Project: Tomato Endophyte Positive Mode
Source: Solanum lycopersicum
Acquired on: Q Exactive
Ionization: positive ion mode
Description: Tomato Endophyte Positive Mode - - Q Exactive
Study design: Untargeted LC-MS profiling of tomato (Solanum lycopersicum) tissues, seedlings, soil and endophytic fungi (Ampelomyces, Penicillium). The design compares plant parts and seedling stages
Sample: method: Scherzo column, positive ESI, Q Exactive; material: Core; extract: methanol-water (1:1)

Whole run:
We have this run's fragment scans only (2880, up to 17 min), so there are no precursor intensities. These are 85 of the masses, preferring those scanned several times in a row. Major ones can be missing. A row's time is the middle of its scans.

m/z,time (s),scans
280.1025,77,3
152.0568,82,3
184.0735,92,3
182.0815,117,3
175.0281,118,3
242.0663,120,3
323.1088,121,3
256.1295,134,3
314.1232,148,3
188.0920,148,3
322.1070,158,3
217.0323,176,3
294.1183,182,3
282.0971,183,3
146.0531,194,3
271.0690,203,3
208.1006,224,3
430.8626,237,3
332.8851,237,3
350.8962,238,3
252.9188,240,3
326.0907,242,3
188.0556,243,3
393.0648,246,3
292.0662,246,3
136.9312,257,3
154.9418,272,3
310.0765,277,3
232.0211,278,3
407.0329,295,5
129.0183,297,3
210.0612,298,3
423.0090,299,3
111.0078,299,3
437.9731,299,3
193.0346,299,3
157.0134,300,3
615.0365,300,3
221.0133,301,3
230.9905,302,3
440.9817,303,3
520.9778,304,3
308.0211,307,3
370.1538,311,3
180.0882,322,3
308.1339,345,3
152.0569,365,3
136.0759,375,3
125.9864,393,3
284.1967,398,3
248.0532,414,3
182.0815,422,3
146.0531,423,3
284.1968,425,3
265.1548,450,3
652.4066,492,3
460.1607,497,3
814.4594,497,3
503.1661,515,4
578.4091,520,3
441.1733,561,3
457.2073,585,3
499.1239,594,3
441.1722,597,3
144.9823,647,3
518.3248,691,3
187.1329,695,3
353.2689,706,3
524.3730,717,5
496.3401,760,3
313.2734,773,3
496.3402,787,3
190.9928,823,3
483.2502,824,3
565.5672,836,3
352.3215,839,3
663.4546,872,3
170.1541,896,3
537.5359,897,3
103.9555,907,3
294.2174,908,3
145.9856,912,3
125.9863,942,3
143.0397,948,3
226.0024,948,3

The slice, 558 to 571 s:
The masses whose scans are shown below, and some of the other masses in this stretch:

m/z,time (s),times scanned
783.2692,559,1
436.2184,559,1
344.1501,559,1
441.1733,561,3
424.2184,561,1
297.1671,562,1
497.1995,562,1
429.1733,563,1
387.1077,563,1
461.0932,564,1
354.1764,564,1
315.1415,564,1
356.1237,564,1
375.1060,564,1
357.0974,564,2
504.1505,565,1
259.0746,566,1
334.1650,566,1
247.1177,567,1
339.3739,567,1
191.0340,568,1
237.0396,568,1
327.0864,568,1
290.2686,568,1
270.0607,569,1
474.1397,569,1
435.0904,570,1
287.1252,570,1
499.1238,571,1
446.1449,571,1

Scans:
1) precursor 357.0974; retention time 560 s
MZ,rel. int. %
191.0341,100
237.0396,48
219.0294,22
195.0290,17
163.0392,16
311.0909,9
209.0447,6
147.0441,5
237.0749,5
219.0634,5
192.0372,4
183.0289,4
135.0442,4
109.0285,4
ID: The ion is C19H17O7+. (p = 1.00).
Peak assignments: 311.0909 = C18H15O5+ (loss of CH2O2); 237.0396 = C11H9O6+; 219.0294 = C11H7O5+; 209.0447 = C10H9O5+; 195.0290 = C9H7O5+; 191.0341 = C10H7O4+; 163.0392 = C9H7O3+; 147.0441 = C9H7O2+

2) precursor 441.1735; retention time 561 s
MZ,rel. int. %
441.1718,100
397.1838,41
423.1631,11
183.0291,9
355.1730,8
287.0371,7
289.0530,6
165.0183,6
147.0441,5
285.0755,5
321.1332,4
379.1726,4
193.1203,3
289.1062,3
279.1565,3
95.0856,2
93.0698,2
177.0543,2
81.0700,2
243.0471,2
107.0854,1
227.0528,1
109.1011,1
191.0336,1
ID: Likely formula C19H30O10 ([M+Na]+, ion C19H30NaO10+). (p = 0.94).
Candidates for C19H30O10 [M+Na]+, with the chance of each: CC(C)C1=CC(OC2OC(COC(=O)CC(=O)O)C(O)C(O)C2O)C(C)(O)CC1 12%; C=CC(C)(O)CCC=C(C)COC1OC(COC(=O)CC(=O)O)C(O)C(O)C1O (in silico) 8%; not listed 80%
Peak assignments: 441.1718 = precursor; 423.1631 = C19H28NaO9+ (loss of H2O); 397.1838 = C18H30NaO8+ (loss of CO2); 379.1726 = C18H28NaO7+ (loss of CH2O3); 355.1730 = C16H28NaO7+ (loss of C3H2O3); 321.1332 = C17H21O6+; 289.0530 = C9H14NaO9+; 287.0371 = C9H12NaO9+; 285.0755 = C16H13O5+; 279.1565 = C14H24NaO4+; 243.0471 = C8H12NaO7+; 193.1203 = C10H18NaO2+; 183.0291 = C8H7O5+; 177.0543 = C10H9O3+; 165.0183 = C8H5O4+; 147.0441 = C9H7O2+; 95.0856 = C7H11+; 93.0698 = C7H9+; 81.0700 = C6H9+

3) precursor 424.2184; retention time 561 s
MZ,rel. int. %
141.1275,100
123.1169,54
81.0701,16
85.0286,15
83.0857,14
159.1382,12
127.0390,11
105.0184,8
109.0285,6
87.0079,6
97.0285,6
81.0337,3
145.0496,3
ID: Likely formula C18H30O10 ([M+NH4]+, ion C18H34NO10+). (p = 0.99).
Peak assignments: 159.1382 = C9H19O2+; 141.1275 = C9H17O+; 127.0390 = C6H7O3+; 123.1169 = C9H15+; 109.0285 = C6H5O2+; 105.0184 = C3H5O4+; 97.0285 = C5H5O2+; 87.0079 = C3H3O3+; 85.0286 = C4H5O2+; 83.0857 = C6H11+; 81.0701 = C6H9+

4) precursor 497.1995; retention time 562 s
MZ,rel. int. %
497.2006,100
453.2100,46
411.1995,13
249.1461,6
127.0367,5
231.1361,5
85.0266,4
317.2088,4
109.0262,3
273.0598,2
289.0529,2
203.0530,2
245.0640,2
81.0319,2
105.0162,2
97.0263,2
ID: Likely formula C22H34O11 ([M+Na]+, ion C22H34NaO11+). (p = 0.97).
Peak assignments: 497.2006 = precursor; 453.2100 = C21H34NaO9+ (loss of CO2); 411.1995 = C19H32NaO8+ (loss of C3H2O3); 317.2088 = C18H30NaO3+; 289.0529 = C9H14NaO9+; 249.1461 = C13H22NaO3+; 245.0640 = C8H14NaO7+; 231.1361 = C13H20NaO2+; 203.0530 = C6H12NaO6+; 127.0367 = C4H8NaO3+; 109.0262 = C4H6NaO2+; 85.0266 = C2H6NaO2+

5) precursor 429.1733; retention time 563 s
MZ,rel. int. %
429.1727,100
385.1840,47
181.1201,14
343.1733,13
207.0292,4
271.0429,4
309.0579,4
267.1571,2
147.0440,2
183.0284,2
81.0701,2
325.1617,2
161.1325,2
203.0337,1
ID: Elutes with scan 3, and together they fit one molecule, C18H30O10, as [M+NH4]+ there and [M+Na]+ here. So this ion is probably C18H30NaO10+.
Peak assignments: 429.1727 = precursor; 385.1840 = C17H30NaO8+ (loss of CO2); 343.1733 = C15H28NaO7+ (loss of C3H2O3); 271.0429 = C9H12NaO8+; 267.1571 = C13H24NaO4+; 207.0292 = C10H7O5+; 181.1201 = C9H18NaO2+; 147.0440 = C9H7O2+

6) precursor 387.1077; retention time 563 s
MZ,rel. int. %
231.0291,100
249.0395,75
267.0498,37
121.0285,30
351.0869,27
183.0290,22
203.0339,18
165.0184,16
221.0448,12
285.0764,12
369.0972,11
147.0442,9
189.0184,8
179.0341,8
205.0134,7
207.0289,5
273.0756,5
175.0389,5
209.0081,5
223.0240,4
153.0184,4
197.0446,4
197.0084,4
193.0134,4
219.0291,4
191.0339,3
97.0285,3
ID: Likely formula C20H18O8 ([M+H]+, ion C20H19O8+). (p = 0.73).
Peak assignments: 369.0972 = C20H17O7+ (loss of H2O); 351.0869 = C20H15O6+ (loss of 2 H2O); 285.0764 = C16H13O5+; 273.0756 = C15H13O5+; 267.0498 = C12H11O7+; 249.0395 = C12H9O6+; 231.0291 = C12H7O5+; 223.0240 = C10H7O6+; 221.0448 = C11H9O5+; 209.0081 = C9H5O6+; 207.0289 = C10H7O5+; 203.0339 = C11H7O4+; 183.0290 = C8H7O5+; 179.0341 = C9H7O4+; 175.0389 = C10H7O3+; 165.0184 = C8H5O4+; 153.0184 = C7H5O4+; 147.0442 = C9H7O2+; 121.0285 = C7H5O2+

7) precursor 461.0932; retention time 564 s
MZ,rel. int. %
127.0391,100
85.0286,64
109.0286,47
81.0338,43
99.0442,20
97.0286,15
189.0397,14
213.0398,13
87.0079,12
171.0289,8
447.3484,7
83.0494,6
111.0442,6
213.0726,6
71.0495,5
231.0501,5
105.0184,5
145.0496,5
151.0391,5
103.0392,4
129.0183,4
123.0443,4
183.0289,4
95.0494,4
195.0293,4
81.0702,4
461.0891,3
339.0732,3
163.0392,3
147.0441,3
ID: Ion formula probably C18H21O14+. (p = 0.75).
Peak assignments: 461.0891 = precursor; 231.0501 = C9H11O7+; 213.0398 = C9H9O6+; 189.0397 = C7H9O6+; 171.0289 = C7H7O5+; 151.0391 = C8H7O3+; 145.0496 = C6H9O4+; 129.0183 = C5H5O4+; 127.0391 = C6H7O3+; 111.0442 = C6H7O2+; 109.0286 = C6H5O2+; 105.0184 = C3H5O4+; 103.0392 = C4H7O3+; 99.0442 = C5H7O2+; 97.0286 = C5H5O2+; 87.0079 = C3H3O3+; 85.0286 = C4H5O2+; 83.0494 = C5H7O+; 81.0338 = C5H5O+; 71.0495 = C4H7O+

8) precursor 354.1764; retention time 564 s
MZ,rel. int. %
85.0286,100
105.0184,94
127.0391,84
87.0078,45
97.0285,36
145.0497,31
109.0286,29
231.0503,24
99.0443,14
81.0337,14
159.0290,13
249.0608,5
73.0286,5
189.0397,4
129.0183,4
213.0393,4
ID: Likely formula C14H24O9 ([M+NH4]+, ion C14H28NO9+). (p = 1.00). Class: Fatty Acyls.
Candidates for C14H24O9 [M+NH4]+, with the chance of each: CC(C)CCOC1OC(COC(=O)CC(=O)O)C(O)C(O)C1O (in silico) 7%; CCCCCOC1OC(COC(=O)CC(=O)O)C(O)C(O)C1O (in silico) 5%; not listed 88%
Peak assignments: 159.0290 = C6H7O5+; 145.0497 = C6H9O4+; 127.0391 = C6H7O3+; 109.0286 = C6H5O2+; 105.0184 = C3H5O4+; 99.0443 = C5H7O2+; 97.0285 = C5H5O2+; 87.0078 = C3H3O3+; 85.0286 = C4H5O2+; 81.0337 = C5H5O+; 73.0286 = C3H5O2+

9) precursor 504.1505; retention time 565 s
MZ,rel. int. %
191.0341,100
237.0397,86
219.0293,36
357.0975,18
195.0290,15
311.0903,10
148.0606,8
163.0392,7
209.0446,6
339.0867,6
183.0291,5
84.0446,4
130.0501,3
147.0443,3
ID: The ion is C24H26NO11+. (p = 0.98).
Peak assignments: 357.0975 = C19H17O7+; 339.0867 = C19H15O6+; 237.0397 = C11H9O6+; 219.0293 = C11H7O5+; 209.0446 = C10H9O5+; 195.0290 = C9H7O5+; 191.0341 = C10H7O4+; 183.0291 = C8H7O5+; 163.0392 = C9H7O3+; 148.0606 = C5H10NO4+

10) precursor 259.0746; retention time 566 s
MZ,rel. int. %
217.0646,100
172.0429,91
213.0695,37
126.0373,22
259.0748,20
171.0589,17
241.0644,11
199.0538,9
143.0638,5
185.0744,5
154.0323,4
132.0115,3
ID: Likely formula C10H14N2O4S ([M+H]+, ion C10H15N2O4S+). (p = 0.96). Class: Carboxylic acids and derivatives.
Candidates for C10H14N2O4S [M+H]+, with the chance of each: CC(=O)NC1CCC2SCC(C(=O)O)N2C1=O (in silico) 20%; not listed 80%
Peak assignments: 259.0748 = precursor; 241.0644 = C10H13N2O3S+ (loss of H2O); 217.0646 = C8H13N2O3S+ (loss of C2H2O); 213.0695 = C9H13N2O2S+ (loss of CH2O2); 199.0538 = C8H11N2O2S+ (loss of C2H4O2); 185.0744 = C8H13N2OS+ (loss of C2H2O3); 172.0429 = C7H10NO2S+ (loss of C3H5NO2); 171.0589 = C7H11N2OS+ (loss of C3H4O3); 143.0638 = C6H11N2S+; 126.0373 = C6H8NS+

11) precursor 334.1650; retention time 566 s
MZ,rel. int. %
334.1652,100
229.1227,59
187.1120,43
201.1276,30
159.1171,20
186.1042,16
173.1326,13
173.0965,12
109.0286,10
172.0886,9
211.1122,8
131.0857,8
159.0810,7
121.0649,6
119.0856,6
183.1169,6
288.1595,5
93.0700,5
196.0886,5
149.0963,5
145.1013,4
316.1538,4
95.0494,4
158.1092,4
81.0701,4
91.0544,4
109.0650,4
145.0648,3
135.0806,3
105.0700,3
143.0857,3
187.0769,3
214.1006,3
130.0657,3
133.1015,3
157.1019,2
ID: The ion is C18H24NO5+. (p = 1.00). Class: Prenol lipids.
Peak assignments: 334.1652 = precursor; 316.1538 = C18H22NO4+ (loss of H2O); 288.1595 = C17H22NO3+ (loss of CH2O2); 229.1227 = C15H17O2+; 211.1122 = C15H15O+; 201.1276 = C14H17O+; 187.1120 = C13H15O+; 186.1042 = C13H14O+•; 183.1169 = C14H15+; 173.1326 = C13H17+; 173.0965 = C12H13O+; 172.0886 = C12H12O+•; 159.1171 = C12H15+; 159.0810 = C11H11O+; 157.1019 = C12H13+; 149.0963 = C10H13O+; 145.1013 = C11H13+; 145.0648 = C10H9O+; 143.0857 = C11H11+; 135.0806 = C9H11O+; 133.1015 = C10H13+; 131.0857 = C10H11+; 130.0657 = C9H8N+; 121.0649 = C8H9O+; 119.0856 = C9H11+; 109.0650 = C7H9O+; 109.0286 = C6H5O2+; 105.0700 = C8H9+; 95.0494 = C6H7O+; 93.0700 = C7H9+; 91.0544 = C7H7+; 81.0701 = C6H9+

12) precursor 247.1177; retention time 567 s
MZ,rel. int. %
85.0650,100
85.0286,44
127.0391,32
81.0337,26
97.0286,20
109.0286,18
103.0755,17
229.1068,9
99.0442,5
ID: The ion is C11H19O6+. (p = 1.00).
Peak assignments: 229.1068 = C11H17O5+ (loss of H2O); 127.0391 = C6H7O3+; 109.0286 = C6H5O2+; 103.0755 = C5H11O2+; 99.0442 = C5H7O2+; 97.0286 = C5H5O2+; 85.0650 = C5H9O+; 85.0286 = C4H5O2+; 81.0337 = C5H5O+

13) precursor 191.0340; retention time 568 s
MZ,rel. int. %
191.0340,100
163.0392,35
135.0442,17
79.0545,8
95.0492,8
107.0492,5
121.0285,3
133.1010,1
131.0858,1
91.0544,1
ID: The ion is C10H7O4+. (p = 0.99).
Peak assignments: 191.0340 = precursor; 163.0392 = C9H7O3+ (loss of CO); 135.0442 = C8H7O2+ (loss of C2O2); 121.0285 = C7H5O2+ (loss of C3H2O2); 107.0492 = C7H7O+ (loss of C3O3)

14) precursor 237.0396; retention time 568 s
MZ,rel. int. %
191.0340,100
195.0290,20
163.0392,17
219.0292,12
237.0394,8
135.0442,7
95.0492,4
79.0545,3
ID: The ion is C11H9O6+. (p = 1.00).
Peak assignments: 237.0394 = precursor; 219.0292 = C11H7O5+ (loss of H2O); 195.0290 = C9H7O5+ (loss of C2H2O); 191.0340 = C10H7O4+ (loss of CH2O2); 163.0392 = C9H7O3+ (loss of C2H2O3); 135.0442 = C8H7O2+

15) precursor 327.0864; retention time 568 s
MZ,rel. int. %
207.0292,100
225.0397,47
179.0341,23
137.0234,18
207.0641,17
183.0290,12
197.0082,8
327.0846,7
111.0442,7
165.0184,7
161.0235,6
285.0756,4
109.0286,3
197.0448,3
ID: The ion is C18H15O6+. (p = 0.99).
Peak assignments: 327.0846 = precursor; 285.0756 = C16H13O5+ (loss of C2H2O); 225.0397 = C10H9O6+; 207.0292 = C10H7O5+; 197.0082 = C8H5O6+; 183.0290 = C8H7O5+; 179.0341 = C9H7O4+; 165.0184 = C8H5O4+; 161.0235 = C9H5O3+; 137.0234 = C7H5O3+; 111.0442 = C6H7O2+

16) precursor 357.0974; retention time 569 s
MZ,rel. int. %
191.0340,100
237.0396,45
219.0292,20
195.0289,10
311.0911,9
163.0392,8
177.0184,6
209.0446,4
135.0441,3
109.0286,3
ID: The ion is C19H17O7+. (p = 1.00).
Peak assignments: 311.0911 = C18H15O5+ (loss of CH2O2); 237.0396 = C11H9O6+; 219.0292 = C11H7O5+; 195.0289 = C9H7O5+; 191.0340 = C10H7O4+; 177.0184 = C9H5O4+; 163.0392 = C9H7O3+

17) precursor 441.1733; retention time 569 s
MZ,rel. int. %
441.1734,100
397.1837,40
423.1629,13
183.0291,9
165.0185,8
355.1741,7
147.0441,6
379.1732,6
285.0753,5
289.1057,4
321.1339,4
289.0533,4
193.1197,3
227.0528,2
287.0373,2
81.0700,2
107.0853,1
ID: Likely formula C19H30O10 ([M+Na]+, ion C19H30NaO10+). (p = 0.95).
Candidates for C19H30O10 [M+Na]+, with the chance of each: CC(C)C1=CC(OC2OC(COC(=O)CC(=O)O)C(O)C(O)C2O)C(C)(O)CC1 12%; C=CC(C)(O)CCC=C(C)COC1OC(COC(=O)CC(=O)O)C(O)C(O)C1O (in silico) 8%; not listed 80%
Peak assignments: 441.1734 = precursor; 423.1629 = C19H28NaO9+ (loss of H2O); 397.1837 = C18H30NaO8+ (loss of CO2); 379.1732 = C18H28NaO7+ (loss of CH2O3); 355.1741 = C16H28NaO7+ (loss of C3H2O3); 321.1339 = C17H21O6+; 289.1057 = C14H18NaO5+; 289.0533 = C9H14NaO9+; 287.0373 = C9H12NaO9+; 285.0753 = C16H13O5+; 227.0528 = C8H12NaO6+; 193.1197 = C10H18NaO2+; 183.0291 = C8H7O5+; 165.0185 = C8H5O4+; 147.0441 = C9H7O2+; 81.0700 = C6H9+

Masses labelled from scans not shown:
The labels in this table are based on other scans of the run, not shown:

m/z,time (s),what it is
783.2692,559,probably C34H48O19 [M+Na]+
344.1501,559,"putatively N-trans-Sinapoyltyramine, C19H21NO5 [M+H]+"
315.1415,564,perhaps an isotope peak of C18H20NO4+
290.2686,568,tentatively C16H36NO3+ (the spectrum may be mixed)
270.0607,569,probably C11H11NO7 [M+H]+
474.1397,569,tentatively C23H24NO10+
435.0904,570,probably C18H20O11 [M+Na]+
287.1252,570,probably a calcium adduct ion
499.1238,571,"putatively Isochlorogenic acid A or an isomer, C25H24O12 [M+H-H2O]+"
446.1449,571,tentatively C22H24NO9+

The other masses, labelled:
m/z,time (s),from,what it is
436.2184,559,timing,probably [M+NH4]+ of the molecule that gives 441.1733 (C19H30O10)
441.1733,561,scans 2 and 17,probably C19H30O10 [M+Na]+
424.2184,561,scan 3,probably C18H30O10 [M+NH4]+
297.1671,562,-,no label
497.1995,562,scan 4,probably C22H34O11 [M+Na]+
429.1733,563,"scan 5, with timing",probably [M+Na]+ of the molecule that gives 424.2184 (C18H30O10)
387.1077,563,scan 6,probably C20H18O8 [M+H]+
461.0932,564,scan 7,tentatively C18H21O14+
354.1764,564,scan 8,probably C14H24O9 [M+NH4]+
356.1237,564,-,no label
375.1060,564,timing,probably [M+K]+ of the molecule that gives 354.1764 (C14H24O9)
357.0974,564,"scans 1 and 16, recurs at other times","C19H17O7+ (perhaps background, or a peak's tail)"
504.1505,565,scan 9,C24H26NO11+
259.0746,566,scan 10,probably C10H14N2O4S [M+H]+
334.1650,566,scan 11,C18H24NO5+
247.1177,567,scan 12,C11H19O6+
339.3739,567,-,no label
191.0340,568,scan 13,C10H7O4+
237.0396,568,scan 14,C11H9O6+
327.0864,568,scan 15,C18H15O6+

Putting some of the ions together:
- At 561 s, 2 masses probably come from one molecule, C19H30O10: 441.1733 [M+Na]+ and 436.2184 [M+NH4]+.
- At 561 s, 2 masses probably come from one molecule, C18H30O10: 424.2184 [M+NH4]+ and 429.1733 [M+Na]+.
- At 564 s, 2 masses probably come from one molecule, C14H24O9: 354.1764 [M+NH4]+ and 375.1060 [M+K]+.